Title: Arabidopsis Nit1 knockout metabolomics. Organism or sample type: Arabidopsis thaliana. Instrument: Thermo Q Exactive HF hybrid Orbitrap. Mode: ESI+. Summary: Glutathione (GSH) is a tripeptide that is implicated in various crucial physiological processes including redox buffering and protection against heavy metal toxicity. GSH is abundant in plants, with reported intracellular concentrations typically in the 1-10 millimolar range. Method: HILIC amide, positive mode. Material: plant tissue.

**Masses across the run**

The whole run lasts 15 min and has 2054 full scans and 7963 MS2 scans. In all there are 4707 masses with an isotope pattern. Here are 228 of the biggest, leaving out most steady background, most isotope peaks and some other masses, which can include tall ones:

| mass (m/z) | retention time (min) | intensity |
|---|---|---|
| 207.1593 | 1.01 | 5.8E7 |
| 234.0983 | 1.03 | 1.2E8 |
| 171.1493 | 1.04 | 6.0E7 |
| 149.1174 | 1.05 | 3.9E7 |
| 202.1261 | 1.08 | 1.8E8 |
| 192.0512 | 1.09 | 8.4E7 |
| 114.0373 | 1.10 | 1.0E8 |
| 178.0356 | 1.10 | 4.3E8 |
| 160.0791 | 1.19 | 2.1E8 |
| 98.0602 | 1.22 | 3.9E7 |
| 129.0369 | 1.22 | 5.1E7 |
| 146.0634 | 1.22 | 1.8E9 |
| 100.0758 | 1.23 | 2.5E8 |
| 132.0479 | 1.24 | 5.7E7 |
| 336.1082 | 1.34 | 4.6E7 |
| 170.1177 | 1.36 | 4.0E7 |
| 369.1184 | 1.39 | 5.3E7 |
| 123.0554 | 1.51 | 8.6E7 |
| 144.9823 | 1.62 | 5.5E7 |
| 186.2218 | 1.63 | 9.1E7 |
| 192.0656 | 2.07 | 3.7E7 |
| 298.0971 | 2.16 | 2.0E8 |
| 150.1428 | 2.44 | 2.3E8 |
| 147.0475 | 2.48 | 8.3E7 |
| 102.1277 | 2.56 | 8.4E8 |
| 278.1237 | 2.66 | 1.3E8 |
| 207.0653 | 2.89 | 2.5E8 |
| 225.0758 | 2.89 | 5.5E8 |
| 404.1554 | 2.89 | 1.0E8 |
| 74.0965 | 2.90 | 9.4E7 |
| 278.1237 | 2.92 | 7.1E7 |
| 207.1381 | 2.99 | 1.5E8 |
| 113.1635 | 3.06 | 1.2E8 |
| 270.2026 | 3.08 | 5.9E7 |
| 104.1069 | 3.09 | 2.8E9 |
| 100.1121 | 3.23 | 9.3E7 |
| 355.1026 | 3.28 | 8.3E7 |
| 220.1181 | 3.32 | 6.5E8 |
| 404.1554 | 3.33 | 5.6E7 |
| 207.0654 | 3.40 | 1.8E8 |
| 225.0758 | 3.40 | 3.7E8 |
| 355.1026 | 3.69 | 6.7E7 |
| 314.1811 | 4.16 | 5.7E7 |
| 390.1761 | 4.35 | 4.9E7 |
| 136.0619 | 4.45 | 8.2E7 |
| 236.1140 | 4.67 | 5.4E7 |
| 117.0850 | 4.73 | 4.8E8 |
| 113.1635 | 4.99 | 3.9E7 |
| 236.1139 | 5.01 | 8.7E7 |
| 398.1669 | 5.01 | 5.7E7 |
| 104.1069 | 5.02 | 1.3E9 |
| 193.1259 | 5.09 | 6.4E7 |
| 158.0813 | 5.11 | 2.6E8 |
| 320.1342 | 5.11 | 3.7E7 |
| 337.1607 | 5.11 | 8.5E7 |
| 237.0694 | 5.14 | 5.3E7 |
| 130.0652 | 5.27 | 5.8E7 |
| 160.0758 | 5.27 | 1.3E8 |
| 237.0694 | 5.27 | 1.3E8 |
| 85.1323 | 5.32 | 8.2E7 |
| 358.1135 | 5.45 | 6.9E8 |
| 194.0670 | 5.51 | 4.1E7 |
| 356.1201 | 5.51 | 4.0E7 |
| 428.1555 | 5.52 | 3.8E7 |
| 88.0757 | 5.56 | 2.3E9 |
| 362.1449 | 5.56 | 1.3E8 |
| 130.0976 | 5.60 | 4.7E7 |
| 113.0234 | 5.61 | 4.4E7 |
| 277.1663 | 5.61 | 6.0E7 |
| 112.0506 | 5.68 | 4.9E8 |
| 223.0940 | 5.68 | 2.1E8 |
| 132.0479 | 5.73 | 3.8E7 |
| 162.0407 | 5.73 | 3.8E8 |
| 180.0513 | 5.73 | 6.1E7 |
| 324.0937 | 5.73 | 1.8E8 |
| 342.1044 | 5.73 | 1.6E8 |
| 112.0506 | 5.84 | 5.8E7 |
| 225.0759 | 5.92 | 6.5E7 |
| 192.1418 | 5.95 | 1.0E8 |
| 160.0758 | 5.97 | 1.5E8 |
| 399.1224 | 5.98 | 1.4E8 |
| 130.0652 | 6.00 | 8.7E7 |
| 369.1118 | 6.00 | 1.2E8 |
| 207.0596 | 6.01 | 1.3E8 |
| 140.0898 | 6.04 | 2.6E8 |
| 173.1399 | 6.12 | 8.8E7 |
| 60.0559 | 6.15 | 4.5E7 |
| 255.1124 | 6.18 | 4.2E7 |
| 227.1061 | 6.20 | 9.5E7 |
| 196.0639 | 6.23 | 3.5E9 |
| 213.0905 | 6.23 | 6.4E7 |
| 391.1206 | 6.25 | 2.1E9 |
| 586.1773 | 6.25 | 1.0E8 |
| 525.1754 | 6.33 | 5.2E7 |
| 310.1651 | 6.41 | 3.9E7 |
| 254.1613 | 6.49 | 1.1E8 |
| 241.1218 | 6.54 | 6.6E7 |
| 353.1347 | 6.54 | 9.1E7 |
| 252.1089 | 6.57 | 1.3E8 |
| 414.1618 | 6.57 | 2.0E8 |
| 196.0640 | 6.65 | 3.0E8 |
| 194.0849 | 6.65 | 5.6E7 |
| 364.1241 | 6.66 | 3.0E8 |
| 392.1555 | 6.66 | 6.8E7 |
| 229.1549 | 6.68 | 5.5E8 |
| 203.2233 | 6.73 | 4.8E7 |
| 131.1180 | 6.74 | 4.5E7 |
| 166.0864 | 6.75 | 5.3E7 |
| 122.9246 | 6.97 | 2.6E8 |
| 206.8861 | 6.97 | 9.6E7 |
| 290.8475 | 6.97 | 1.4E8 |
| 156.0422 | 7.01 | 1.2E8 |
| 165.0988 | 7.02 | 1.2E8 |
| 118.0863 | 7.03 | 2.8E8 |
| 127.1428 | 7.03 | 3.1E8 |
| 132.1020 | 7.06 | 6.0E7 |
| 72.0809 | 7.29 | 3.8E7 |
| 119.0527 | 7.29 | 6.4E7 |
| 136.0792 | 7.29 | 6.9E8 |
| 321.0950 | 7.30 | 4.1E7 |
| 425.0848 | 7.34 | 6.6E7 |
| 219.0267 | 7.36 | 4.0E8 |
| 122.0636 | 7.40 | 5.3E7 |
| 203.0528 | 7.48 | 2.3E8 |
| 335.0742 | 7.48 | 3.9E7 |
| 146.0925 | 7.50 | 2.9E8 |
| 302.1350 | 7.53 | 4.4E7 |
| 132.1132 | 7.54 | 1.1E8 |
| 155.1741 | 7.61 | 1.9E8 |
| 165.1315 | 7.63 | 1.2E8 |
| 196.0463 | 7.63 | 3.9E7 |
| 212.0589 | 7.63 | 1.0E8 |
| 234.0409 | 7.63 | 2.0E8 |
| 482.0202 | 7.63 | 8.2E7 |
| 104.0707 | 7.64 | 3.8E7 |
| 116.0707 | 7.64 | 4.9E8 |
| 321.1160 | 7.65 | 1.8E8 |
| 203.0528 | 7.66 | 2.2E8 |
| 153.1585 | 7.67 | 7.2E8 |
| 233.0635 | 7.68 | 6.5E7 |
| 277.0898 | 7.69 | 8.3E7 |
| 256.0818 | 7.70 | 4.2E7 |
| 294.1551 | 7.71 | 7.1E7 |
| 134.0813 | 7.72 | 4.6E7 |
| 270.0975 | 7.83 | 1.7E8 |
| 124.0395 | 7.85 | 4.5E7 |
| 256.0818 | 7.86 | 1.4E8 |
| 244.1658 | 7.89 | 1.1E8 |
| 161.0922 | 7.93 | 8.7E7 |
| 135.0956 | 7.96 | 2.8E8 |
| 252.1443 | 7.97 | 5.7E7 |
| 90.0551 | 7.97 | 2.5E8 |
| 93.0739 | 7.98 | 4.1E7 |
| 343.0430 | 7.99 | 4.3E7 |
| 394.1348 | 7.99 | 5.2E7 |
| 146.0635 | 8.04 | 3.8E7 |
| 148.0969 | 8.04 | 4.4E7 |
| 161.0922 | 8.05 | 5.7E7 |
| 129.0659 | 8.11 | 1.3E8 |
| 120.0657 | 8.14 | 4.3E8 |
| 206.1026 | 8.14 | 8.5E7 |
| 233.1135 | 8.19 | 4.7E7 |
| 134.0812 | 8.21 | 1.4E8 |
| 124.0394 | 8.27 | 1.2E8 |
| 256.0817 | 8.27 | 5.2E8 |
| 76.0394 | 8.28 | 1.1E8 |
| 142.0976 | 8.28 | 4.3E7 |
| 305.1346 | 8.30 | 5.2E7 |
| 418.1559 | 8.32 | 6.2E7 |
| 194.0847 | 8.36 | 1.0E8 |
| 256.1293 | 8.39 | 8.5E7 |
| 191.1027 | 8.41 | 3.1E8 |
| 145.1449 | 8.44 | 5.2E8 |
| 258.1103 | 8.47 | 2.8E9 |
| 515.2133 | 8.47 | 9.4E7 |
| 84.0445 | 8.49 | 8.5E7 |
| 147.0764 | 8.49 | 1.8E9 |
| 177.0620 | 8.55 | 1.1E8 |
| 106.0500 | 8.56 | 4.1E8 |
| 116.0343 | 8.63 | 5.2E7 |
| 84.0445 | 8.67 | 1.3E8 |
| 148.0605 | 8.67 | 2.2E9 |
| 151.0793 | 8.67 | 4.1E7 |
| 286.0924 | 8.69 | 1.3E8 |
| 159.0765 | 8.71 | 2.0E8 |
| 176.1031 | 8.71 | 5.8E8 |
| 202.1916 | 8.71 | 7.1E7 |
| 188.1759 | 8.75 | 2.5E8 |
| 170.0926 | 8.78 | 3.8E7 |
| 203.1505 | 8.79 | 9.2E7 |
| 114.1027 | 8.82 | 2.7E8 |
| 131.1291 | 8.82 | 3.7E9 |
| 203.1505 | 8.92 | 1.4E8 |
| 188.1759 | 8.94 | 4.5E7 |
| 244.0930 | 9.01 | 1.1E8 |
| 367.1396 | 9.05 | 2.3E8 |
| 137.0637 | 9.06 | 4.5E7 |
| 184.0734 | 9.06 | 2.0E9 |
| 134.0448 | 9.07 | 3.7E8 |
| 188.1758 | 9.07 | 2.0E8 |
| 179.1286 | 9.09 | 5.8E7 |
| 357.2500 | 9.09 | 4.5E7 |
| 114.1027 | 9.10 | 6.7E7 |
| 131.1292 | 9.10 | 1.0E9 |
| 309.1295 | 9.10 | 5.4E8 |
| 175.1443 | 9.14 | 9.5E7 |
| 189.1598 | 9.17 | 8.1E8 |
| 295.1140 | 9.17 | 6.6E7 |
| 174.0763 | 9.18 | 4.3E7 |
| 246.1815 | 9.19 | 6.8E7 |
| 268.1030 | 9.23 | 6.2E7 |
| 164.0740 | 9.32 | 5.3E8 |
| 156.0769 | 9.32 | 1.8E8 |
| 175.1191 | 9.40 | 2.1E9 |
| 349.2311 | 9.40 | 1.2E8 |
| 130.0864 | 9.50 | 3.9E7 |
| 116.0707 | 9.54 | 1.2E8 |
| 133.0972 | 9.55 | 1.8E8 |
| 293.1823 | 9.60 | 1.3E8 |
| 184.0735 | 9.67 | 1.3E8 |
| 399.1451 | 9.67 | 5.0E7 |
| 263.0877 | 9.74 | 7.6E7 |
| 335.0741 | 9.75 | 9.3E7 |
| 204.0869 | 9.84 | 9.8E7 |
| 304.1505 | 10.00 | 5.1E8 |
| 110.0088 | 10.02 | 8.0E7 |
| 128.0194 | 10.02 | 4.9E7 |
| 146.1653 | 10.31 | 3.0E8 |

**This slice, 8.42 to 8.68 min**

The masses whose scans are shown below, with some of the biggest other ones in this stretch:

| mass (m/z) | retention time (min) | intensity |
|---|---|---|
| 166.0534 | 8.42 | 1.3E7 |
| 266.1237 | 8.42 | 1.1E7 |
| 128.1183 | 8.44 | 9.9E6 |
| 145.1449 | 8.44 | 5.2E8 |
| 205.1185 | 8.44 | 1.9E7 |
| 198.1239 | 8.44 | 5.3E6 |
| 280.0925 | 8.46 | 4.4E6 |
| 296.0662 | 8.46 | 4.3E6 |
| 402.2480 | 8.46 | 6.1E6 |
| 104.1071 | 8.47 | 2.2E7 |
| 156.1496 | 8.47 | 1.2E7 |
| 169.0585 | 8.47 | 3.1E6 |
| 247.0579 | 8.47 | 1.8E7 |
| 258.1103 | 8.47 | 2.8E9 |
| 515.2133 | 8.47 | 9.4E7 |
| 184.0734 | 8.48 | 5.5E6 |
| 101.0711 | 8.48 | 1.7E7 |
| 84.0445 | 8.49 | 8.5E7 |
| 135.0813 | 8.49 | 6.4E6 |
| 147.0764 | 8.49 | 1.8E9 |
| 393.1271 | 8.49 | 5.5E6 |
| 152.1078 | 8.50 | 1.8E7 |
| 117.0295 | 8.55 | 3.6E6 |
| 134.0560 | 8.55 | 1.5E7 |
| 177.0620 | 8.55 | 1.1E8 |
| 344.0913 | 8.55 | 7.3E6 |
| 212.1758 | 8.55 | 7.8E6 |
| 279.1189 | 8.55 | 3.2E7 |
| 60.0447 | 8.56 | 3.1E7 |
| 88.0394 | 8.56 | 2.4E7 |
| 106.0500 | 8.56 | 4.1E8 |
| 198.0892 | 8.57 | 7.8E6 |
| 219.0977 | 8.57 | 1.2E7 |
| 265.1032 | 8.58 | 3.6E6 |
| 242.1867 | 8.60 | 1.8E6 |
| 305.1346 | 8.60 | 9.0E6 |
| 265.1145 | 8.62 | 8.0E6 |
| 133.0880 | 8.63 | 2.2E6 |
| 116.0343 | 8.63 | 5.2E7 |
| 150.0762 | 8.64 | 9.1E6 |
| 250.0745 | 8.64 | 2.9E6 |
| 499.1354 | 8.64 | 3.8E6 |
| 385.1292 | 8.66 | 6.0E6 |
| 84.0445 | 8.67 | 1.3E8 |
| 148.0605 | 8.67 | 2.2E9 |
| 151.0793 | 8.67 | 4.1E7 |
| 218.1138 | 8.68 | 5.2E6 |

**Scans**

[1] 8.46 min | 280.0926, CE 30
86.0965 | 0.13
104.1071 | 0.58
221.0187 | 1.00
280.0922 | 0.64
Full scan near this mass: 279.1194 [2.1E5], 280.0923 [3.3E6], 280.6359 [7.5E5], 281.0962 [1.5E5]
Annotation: C8H20NO6P, seen as [M+Na]+; assigned to Glycero-3-phosphocholine, C[N+](C)(C)CCOP(=O)([O-])OCC(O)CO. Class: Glycerophospholipids.
Peaks:
280.0922: C8H20NNaO6P+ precursor
221.0187: C5H11NaO6P+ (piece *CCOP(=O)([O-])OCC(O)CO)
104.1071: C5H14NO+ choline
86.0965: C5H12N+
Chance of each structure for C8H20NO6P [M+Na]+:
Glycero-3-phosphocholine, C[N+](C)(C)CCOP(=O)([O-])OCC(O)CO: 98%
none of these: 2%

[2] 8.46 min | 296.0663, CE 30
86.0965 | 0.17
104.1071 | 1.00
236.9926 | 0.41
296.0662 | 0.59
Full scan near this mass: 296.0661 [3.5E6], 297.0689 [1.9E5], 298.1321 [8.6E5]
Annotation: Elutes with scan 1, and together they fit one molecule, C8H20NO6P, as [M+Na]+ there and [M+K]+ here. C8H20NO6P, seen as [M+K]+; assigned to Glycero-3-phosphocholine, C[N+](C)(C)CCOP(=O)([O-])OCC(O)CO.
Peaks:
296.0662: C8H20KNO6P+ precursor
236.9926: C5H11KO6P+ (piece *CCOP(=O)([O-])OCC(O)CO)
104.1071: C5H14NO+ choline
86.0965: C5H12N+
Chance of each structure for C8H20NO6P [M+K]+:
Glycero-3-phosphocholine, C[N+](C)(C)CCOP(=O)([O-])OCC(O)CO: 95%
none of these: 5%

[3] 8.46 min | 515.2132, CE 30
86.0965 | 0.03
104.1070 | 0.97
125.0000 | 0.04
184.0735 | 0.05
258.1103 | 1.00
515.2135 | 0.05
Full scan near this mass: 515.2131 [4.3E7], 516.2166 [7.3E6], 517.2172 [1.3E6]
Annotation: Elutes with scan 1, and together they fit one molecule, C8H20NO6P, as [M+Na]+ there and [2M+H]+ here. The ion is then C16H41N2O12P2+.
Peaks:
515.2135: C16H41N2O12P2+ precursor
258.1103: C8H21NO6P+
184.0735: C5H15NO4P+
104.1070: C5H14NO+

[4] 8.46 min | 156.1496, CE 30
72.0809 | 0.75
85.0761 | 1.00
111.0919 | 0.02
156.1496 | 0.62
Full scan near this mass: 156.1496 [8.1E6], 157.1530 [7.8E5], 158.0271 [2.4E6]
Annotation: Likely formula C8H17N3 ([M+H]+, ion C8H18N3+).
Peaks:
156.1496: C8H18N3+ precursor
85.0761: C4H9N2+
72.0809: C4H10N+

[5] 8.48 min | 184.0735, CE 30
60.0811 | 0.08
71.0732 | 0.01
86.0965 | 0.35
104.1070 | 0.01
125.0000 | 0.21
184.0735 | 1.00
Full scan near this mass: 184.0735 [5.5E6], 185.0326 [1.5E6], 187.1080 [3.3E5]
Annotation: The ion is C5H15NO4P+.
Peaks:
184.0735: C5H15NO4P+ precursor
125.0000: C2H6O4P+
86.0965: C5H12N+
60.0811: C3H10N+

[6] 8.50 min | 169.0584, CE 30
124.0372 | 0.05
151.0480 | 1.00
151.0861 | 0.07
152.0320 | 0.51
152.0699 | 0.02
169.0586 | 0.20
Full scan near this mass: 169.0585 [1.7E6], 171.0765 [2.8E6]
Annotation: C5H10N2O3, seen as [M+Na]+; assigned to Glutamine, NC(=O)CCC(N)C(=O)O. Class: Carboxylic acids and derivatives.
Peaks:
169.0586: C5H10N2NaO3+ precursor
152.0320: C5H7NNaO3+
151.0480: C5H8N2NaO2+
124.0372: C4H7NNaO2+
Chance of each structure for C5H10N2O3 [M+Na]+:
Glutamine, NC(=O)CCC(N)C(=O)O: 94%
none of these: 6%

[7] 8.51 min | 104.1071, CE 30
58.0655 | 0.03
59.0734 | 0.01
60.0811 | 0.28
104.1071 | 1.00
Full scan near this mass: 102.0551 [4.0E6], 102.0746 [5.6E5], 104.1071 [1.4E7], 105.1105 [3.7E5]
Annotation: The ion is C5H14NO+. Class: Organonitrogen compounds. Possibly formed in the source.
Peaks:
104.1071: C5H14NO+ precursor
60.0811: C3H10N+
58.0655: C3H8N+

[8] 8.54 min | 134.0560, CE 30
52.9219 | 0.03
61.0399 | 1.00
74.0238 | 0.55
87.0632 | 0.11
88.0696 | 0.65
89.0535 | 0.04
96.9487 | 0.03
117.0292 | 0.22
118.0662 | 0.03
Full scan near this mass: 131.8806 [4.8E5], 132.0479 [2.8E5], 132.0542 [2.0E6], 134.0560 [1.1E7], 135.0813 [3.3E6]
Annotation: [M+H]+ of C3H7N3O3; best candidate, uncertain: 2-ureidoglycine, NC(=O)NC(N)C(=O)O. Class: Carboxylic acids and derivatives.
Peaks:
117.0292: C3H5N2O3+
74.0238: C2H4NO2+
Chance of each structure for C3H7N3O3 [M+H]+:
2-ureidoglycine, NC(=O)NC(N)C(=O)O: 56%
2-(carbamoylamino)-2-hydroxyacetamide, NC(=O)NC(O)C(N)=O: 9%
none of these: 35%

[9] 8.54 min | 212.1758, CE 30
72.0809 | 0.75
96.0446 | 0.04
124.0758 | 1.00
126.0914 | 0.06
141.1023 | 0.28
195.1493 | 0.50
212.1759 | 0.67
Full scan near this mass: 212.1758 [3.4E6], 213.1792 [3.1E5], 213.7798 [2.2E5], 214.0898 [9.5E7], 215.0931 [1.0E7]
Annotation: Likely formula C11H21N3O ([M+H]+, ion C11H22N3O+).
Peaks:
212.1759: C11H22N3O+ precursor
195.1493: C11H19N2O+
141.1023: C7H13N2O+
126.0914: C7H12NO+
124.0758: C7H10NO+
72.0809: C4H10N+
Chance of each structure for C11H21N3O [M+H]+:
C#CCC(=O)NCCCNCCCCN (in silico): 14%
none of these: 86%

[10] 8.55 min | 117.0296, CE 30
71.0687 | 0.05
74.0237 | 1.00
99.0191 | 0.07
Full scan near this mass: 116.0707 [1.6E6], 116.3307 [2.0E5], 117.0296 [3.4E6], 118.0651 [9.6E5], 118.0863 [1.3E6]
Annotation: Appears at about the same time as scan 8, and the two masses fit one molecule, C3H7N3O3, as [M+H]+ there and [M+H-NH3]+ here. The ion is then C3H5N2O3+.
Peaks:
99.0191: C3H3N2O2+
74.0237: C2H4NO2+

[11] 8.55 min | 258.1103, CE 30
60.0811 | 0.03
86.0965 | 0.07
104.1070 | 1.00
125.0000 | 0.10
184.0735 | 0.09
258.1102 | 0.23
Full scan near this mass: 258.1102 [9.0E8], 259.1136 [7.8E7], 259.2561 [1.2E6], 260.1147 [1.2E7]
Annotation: Appears at about the same time as scan 1, and the two masses fit one molecule, C8H20NO6P, as [M+Na]+ there and [M+H]+ here. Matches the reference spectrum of Glycero-3-phosphocholine. Formula C8H20NO6P, ion [M+H]+, structure C[N+](C)(C)CCOP(=O)([O-])OCC(O)CO. Regioisomers cannot be ruled out by MS2.
Peaks:
258.1102: C8H21NO6P+ precursor
184.0735: C5H15NO4P+
125.0000: C2H6O4P+
104.1070: C5H14NO+
86.0965: C5H12N+
60.0811: C3H10N+

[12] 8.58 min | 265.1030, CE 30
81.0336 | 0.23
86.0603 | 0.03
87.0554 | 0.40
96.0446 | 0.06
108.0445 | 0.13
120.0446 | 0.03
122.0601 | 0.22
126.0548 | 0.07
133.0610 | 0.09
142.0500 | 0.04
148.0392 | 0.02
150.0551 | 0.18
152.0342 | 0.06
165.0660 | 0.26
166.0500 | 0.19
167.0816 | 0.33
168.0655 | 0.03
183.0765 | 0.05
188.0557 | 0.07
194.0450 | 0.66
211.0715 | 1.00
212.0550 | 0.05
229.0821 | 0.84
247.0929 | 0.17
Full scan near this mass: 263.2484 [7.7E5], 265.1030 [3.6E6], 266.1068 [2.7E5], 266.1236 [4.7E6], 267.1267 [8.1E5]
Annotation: Likely formula C9H16N2O7 ([M+H]+, ion C9H17N2O7+). Class: Carboxylic acids and derivatives.
Peaks:
247.0929: C9H15N2O6+
229.0821: C9H13N2O5+
212.0550: C9H10NO5+
211.0715: C9H11N2O4+
194.0450: C9H8NO4+
188.0557: C7H10NO5+
183.0765: C8H11N2O3+
167.0816: C8H11N2O2+
166.0500: C8H8NO3+
165.0660: C8H9N2O2+
152.0342: C7H6NO3+
150.0551: C8H8NO2+
142.0500: C6H8NO3+
133.0610: C4H9N2O3+
126.0548: C6H8NO2+
122.0601: C7H8NO+
108.0445: C6H6NO+
96.0446: C5H6NO+
87.0554: C3H7N2O+
81.0336: C5H5O+

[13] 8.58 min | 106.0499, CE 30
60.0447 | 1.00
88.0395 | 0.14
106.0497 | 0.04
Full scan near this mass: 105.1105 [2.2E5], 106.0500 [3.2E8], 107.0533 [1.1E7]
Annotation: C3H7NO3, seen as [M+H]+; assigned to SERINE, NC(CO)C(=O)O. Class: Carboxylic acids and derivatives.
Peaks:
106.0497: C3H8NO3+ precursor
88.0395: C3H6NO2+
60.0447: C2H6NO+
Chance of each structure for C3H7NO3 [M+H]+:
SERINE, NC(CO)C(=O)O: 92%
none of these: 8%

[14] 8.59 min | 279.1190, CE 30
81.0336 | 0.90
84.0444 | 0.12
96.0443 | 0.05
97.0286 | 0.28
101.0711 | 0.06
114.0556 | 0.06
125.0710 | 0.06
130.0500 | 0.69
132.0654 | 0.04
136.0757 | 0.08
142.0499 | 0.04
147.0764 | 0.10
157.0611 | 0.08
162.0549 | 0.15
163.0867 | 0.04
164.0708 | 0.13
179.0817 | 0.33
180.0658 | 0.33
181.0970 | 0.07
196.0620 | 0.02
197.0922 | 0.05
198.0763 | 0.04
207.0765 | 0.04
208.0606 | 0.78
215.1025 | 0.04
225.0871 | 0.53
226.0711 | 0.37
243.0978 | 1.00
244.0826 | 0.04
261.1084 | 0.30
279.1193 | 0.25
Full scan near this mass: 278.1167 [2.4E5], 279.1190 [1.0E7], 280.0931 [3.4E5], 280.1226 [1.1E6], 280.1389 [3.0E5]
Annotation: Likely formula C10H18N2O7 ([M+H]+, ion C10H19N2O7+). Class: Carboxylic acids and derivatives.
Peaks:
279.1193: C10H19N2O7+ precursor
261.1084: C10H17N2O6+
244.0826: C10H14NO6+
243.0978: C10H15N2O5+
226.0711: C10H12NO5+
225.0871: C10H13N2O4+
208.0606: C10H10NO4+
207.0765: C10H11N2O3+
197.0922: C9H13N2O3+
181.0970: C9H13N2O2+
180.0658: C9H10NO3+
179.0817: C9H11N2O2+
164.0708: C9H10NO2+
163.0867: C9H11N2O+
162.0549: C9H8NO2+
157.0611: C6H9N2O3+
147.0764: C5H11N2O3+
142.0499: C6H8NO3+
136.0757: C8H10NO+
130.0500: C5H8NO3+
125.0710: C6H9N2O+
114.0556: C5H8NO2+
101.0711: C4H9N2O+
97.0286: C5H5O2+
96.0443: C5H6NO+
84.0444: C4H6NO+
81.0336: C5H5O+

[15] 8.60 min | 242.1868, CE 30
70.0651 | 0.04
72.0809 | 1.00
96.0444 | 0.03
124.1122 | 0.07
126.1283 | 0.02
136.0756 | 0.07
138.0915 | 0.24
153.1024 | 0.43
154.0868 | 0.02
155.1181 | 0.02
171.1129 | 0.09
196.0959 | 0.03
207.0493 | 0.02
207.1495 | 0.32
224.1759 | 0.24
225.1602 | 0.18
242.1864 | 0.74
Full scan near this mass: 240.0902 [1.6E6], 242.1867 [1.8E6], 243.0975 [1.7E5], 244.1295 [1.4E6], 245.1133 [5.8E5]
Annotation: The ion is C12H24N3O2+.
Peaks:
242.1864: C12H24N3O2+ precursor
225.1602: C12H21N2O2+
224.1759: C12H22N3O+
207.1495: C12H19N2O+
171.1129: C8H15N2O2+
153.1024: C8H13N2O+
138.0915: C8H12NO+
124.1122: C8H14N+
72.0809: C4H10N+
70.0651: C4H8N+

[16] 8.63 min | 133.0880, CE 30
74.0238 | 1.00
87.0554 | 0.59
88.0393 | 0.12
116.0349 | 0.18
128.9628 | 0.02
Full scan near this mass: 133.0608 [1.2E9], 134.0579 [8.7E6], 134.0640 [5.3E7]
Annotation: No formula scored well. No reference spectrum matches. The spectrum may be mixed.

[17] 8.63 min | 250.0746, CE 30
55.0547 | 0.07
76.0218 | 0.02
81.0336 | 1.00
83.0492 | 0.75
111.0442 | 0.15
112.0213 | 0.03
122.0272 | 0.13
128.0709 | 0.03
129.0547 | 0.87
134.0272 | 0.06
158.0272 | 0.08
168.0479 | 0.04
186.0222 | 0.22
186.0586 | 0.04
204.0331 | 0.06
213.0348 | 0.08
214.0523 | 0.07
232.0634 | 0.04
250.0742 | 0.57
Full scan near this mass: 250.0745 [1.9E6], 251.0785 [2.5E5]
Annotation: Likely formula C9H15NO5S ([M+H]+, ion C9H16NO5S+). Class: Carboxylic acids and derivatives.
Peaks:
250.0742: C9H16NO5S+ precursor
204.0331: C7H10NO4S+
186.0222: C7H8NO3S+
158.0272: C6H8NO2S+
134.0272: C4H8NO2S+
129.0547: C6H9O3+
122.0272: C3H8NO2S+
111.0442: C6H7O2+
83.0492: C5H7O+
81.0336: C5H5O+
55.0547: C4H7+

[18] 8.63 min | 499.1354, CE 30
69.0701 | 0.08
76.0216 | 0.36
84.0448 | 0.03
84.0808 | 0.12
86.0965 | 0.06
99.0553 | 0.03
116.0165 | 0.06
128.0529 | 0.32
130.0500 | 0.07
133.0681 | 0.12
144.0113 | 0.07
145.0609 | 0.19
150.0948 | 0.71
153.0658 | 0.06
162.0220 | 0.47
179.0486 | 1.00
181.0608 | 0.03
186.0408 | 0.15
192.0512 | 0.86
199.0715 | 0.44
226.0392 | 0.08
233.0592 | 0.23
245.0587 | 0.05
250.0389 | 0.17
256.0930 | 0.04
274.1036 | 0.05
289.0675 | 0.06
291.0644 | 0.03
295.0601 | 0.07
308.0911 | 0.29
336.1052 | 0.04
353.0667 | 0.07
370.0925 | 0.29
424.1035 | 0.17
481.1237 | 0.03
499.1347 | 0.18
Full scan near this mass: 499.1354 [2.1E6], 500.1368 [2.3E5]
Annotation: Likely formula C17H30N4O7S3 ([M+H]+, ion C17H31N4O7S3+). Class: Carboxylic acids and derivatives.
Peaks:
499.1347: C17H31N4O7S3+ precursor
424.1035: C15H26N3O5S3+
370.0925: C12H24N3O4S3+
353.0667: C12H21N2O4S3+
308.0911: C10H18N3O6S+
289.0675: C11H17N2O3S2+
250.0389: C8H12NO6S+
245.0587: C9H13N2O4S+
199.0715: C8H11N2O4+
162.0220: C5H8NO3S+
153.0658: C7H9N2O2+
150.0948: C6H16NOS+
145.0609: C5H9N2O3+
144.0113: C5H6NO2S+
133.0681: C6H13OS+
130.0500: C5H8NO3+
128.0529: C6H10NS+
116.0165: C4H6NOS+
86.0965: C5H12N+
84.0808: C5H10N+
76.0216: C2H6NS+
69.0701: C5H9+

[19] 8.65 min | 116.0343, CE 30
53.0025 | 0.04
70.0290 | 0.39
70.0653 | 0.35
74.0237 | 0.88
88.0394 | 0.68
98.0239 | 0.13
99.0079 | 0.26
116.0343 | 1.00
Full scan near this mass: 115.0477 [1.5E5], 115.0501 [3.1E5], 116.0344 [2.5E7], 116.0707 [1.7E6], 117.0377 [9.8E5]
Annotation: The ion is C4H6NO3+. Class: Carboxylic acids and derivatives.
Peaks:
116.0343: C4H6NO3+ precursor
99.0079: C4H3O3+
98.0239: C4H4NO2+
88.0394: C3H6NO2+
74.0237: C2H4NO2+
70.0290: C3H4NO+
53.0025: C3HO+

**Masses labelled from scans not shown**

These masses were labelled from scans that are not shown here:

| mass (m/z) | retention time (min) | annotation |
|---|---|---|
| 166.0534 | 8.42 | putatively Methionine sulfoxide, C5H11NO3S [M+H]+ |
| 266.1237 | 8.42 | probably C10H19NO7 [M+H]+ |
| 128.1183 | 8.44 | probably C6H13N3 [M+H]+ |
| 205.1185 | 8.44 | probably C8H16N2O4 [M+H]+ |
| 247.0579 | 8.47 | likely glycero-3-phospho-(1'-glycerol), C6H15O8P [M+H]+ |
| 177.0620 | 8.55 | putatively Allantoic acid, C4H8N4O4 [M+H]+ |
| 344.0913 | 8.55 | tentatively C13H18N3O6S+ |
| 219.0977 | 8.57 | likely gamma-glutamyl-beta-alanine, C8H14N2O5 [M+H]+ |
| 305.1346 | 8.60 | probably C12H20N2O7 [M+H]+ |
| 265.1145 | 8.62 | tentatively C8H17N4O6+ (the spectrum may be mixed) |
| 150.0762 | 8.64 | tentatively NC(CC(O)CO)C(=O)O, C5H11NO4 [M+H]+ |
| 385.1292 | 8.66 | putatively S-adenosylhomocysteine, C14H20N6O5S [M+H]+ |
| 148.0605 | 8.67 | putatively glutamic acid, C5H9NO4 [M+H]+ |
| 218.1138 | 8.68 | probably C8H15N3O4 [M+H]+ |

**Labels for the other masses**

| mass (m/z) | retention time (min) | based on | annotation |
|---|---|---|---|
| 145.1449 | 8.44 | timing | probably [M+NH4]+ of the molecule that gives 128.1183 (C6H13N3) |
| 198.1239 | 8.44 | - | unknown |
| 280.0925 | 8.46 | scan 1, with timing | probably [M+Na]+ of the molecule that gives 258.1103 (putatively Glycero-3-phosphocholine) |
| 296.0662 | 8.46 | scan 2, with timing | probably [M+K]+ of the molecule that gives 258.1103 (putatively Glycero-3-phosphocholine) |
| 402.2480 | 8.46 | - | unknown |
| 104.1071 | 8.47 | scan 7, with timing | C5H14NO+, probably an in-source fragment of the molecule that gives 258.1103 (putatively Glycero-3-phosphocholine) |
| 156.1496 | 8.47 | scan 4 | probably C8H17N3 [M+H]+ |
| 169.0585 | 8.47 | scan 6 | Glutamine, C5H10N2O3 [M+Na]+ |
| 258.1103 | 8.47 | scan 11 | putatively Glycero-3-phosphocholine, C8H20NO6P [M+H]+ |
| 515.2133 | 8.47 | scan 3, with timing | probably [2M+H]+ of the molecule that gives 258.1103 (putatively Glycero-3-phosphocholine) |
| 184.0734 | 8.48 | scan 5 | C5H15NO4P+ |
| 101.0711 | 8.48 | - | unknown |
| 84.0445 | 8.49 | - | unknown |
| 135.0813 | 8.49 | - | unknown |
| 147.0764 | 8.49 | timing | probably [M+H]+ of the molecule that gives 169.0585 (Glutamine) |
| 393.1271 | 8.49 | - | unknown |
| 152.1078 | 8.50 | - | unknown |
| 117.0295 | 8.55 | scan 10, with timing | probably [M+H-NH3]+ of the molecule that gives 134.0560 (tentatively 2-ureidoglycine) |
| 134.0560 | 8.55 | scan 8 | tentatively 2-ureidoglycine, C3H7N3O3 [M+H]+ |
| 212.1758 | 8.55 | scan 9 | probably C11H21N3O [M+H]+ |
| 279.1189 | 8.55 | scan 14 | probably C10H18N2O7 [M+H]+ |
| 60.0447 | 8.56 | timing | probably an in-source fragment of the molecule that gives 106.0500 (SERINE) |
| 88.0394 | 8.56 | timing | probably [M+H-H2O]+ of the molecule that gives 106.0500 (SERINE) |
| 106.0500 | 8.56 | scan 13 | SERINE, C3H7NO3 [M+H]+ |
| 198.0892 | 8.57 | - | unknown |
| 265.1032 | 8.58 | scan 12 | probably C9H16N2O7 [M+H]+ |
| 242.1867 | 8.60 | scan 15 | C12H24N3O2+ |
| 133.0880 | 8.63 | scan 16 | unknown |
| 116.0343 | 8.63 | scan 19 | C4H6NO3+ |
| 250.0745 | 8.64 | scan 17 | probably C9H15NO5S [M+H]+ |
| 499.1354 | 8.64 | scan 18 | probably C17H30N4O7S3 [M+H]+ |
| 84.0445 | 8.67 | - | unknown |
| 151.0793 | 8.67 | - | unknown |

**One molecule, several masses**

- At 8.44 min, 2 masses probably come from one molecule, C6H13N3: 128.1183 [M+H]+ and 145.1449 [M+NH4]+.
- At 8.47 min, 5 masses probably come from one molecule, putatively Glycero-3-phosphocholine (C8H20NO6P): 258.1103 [M+H]+, 280.0925 [M+Na]+, 296.0662 [M+K]+, 515.2133 [2M+H]+ and 104.1071 fragment.
- At 8.47 min, 2 masses probably come from one molecule, Glutamine (C5H10N2O3): 169.0585 [M+Na]+ and 147.0764 [M+H]+.
- At 8.55 min, 2 masses probably come from one molecule, tentatively 2-ureidoglycine (C3H7N3O3): 134.0560 [M+H]+ and 117.0295 [M+H-NH3]+.
- At 8.56 min, 3 masses probably come from one molecule, SERINE (C3H7NO3): 106.0500 [M+H]+, 88.0394 [M+H-H2O]+ and 60.0447 fragment.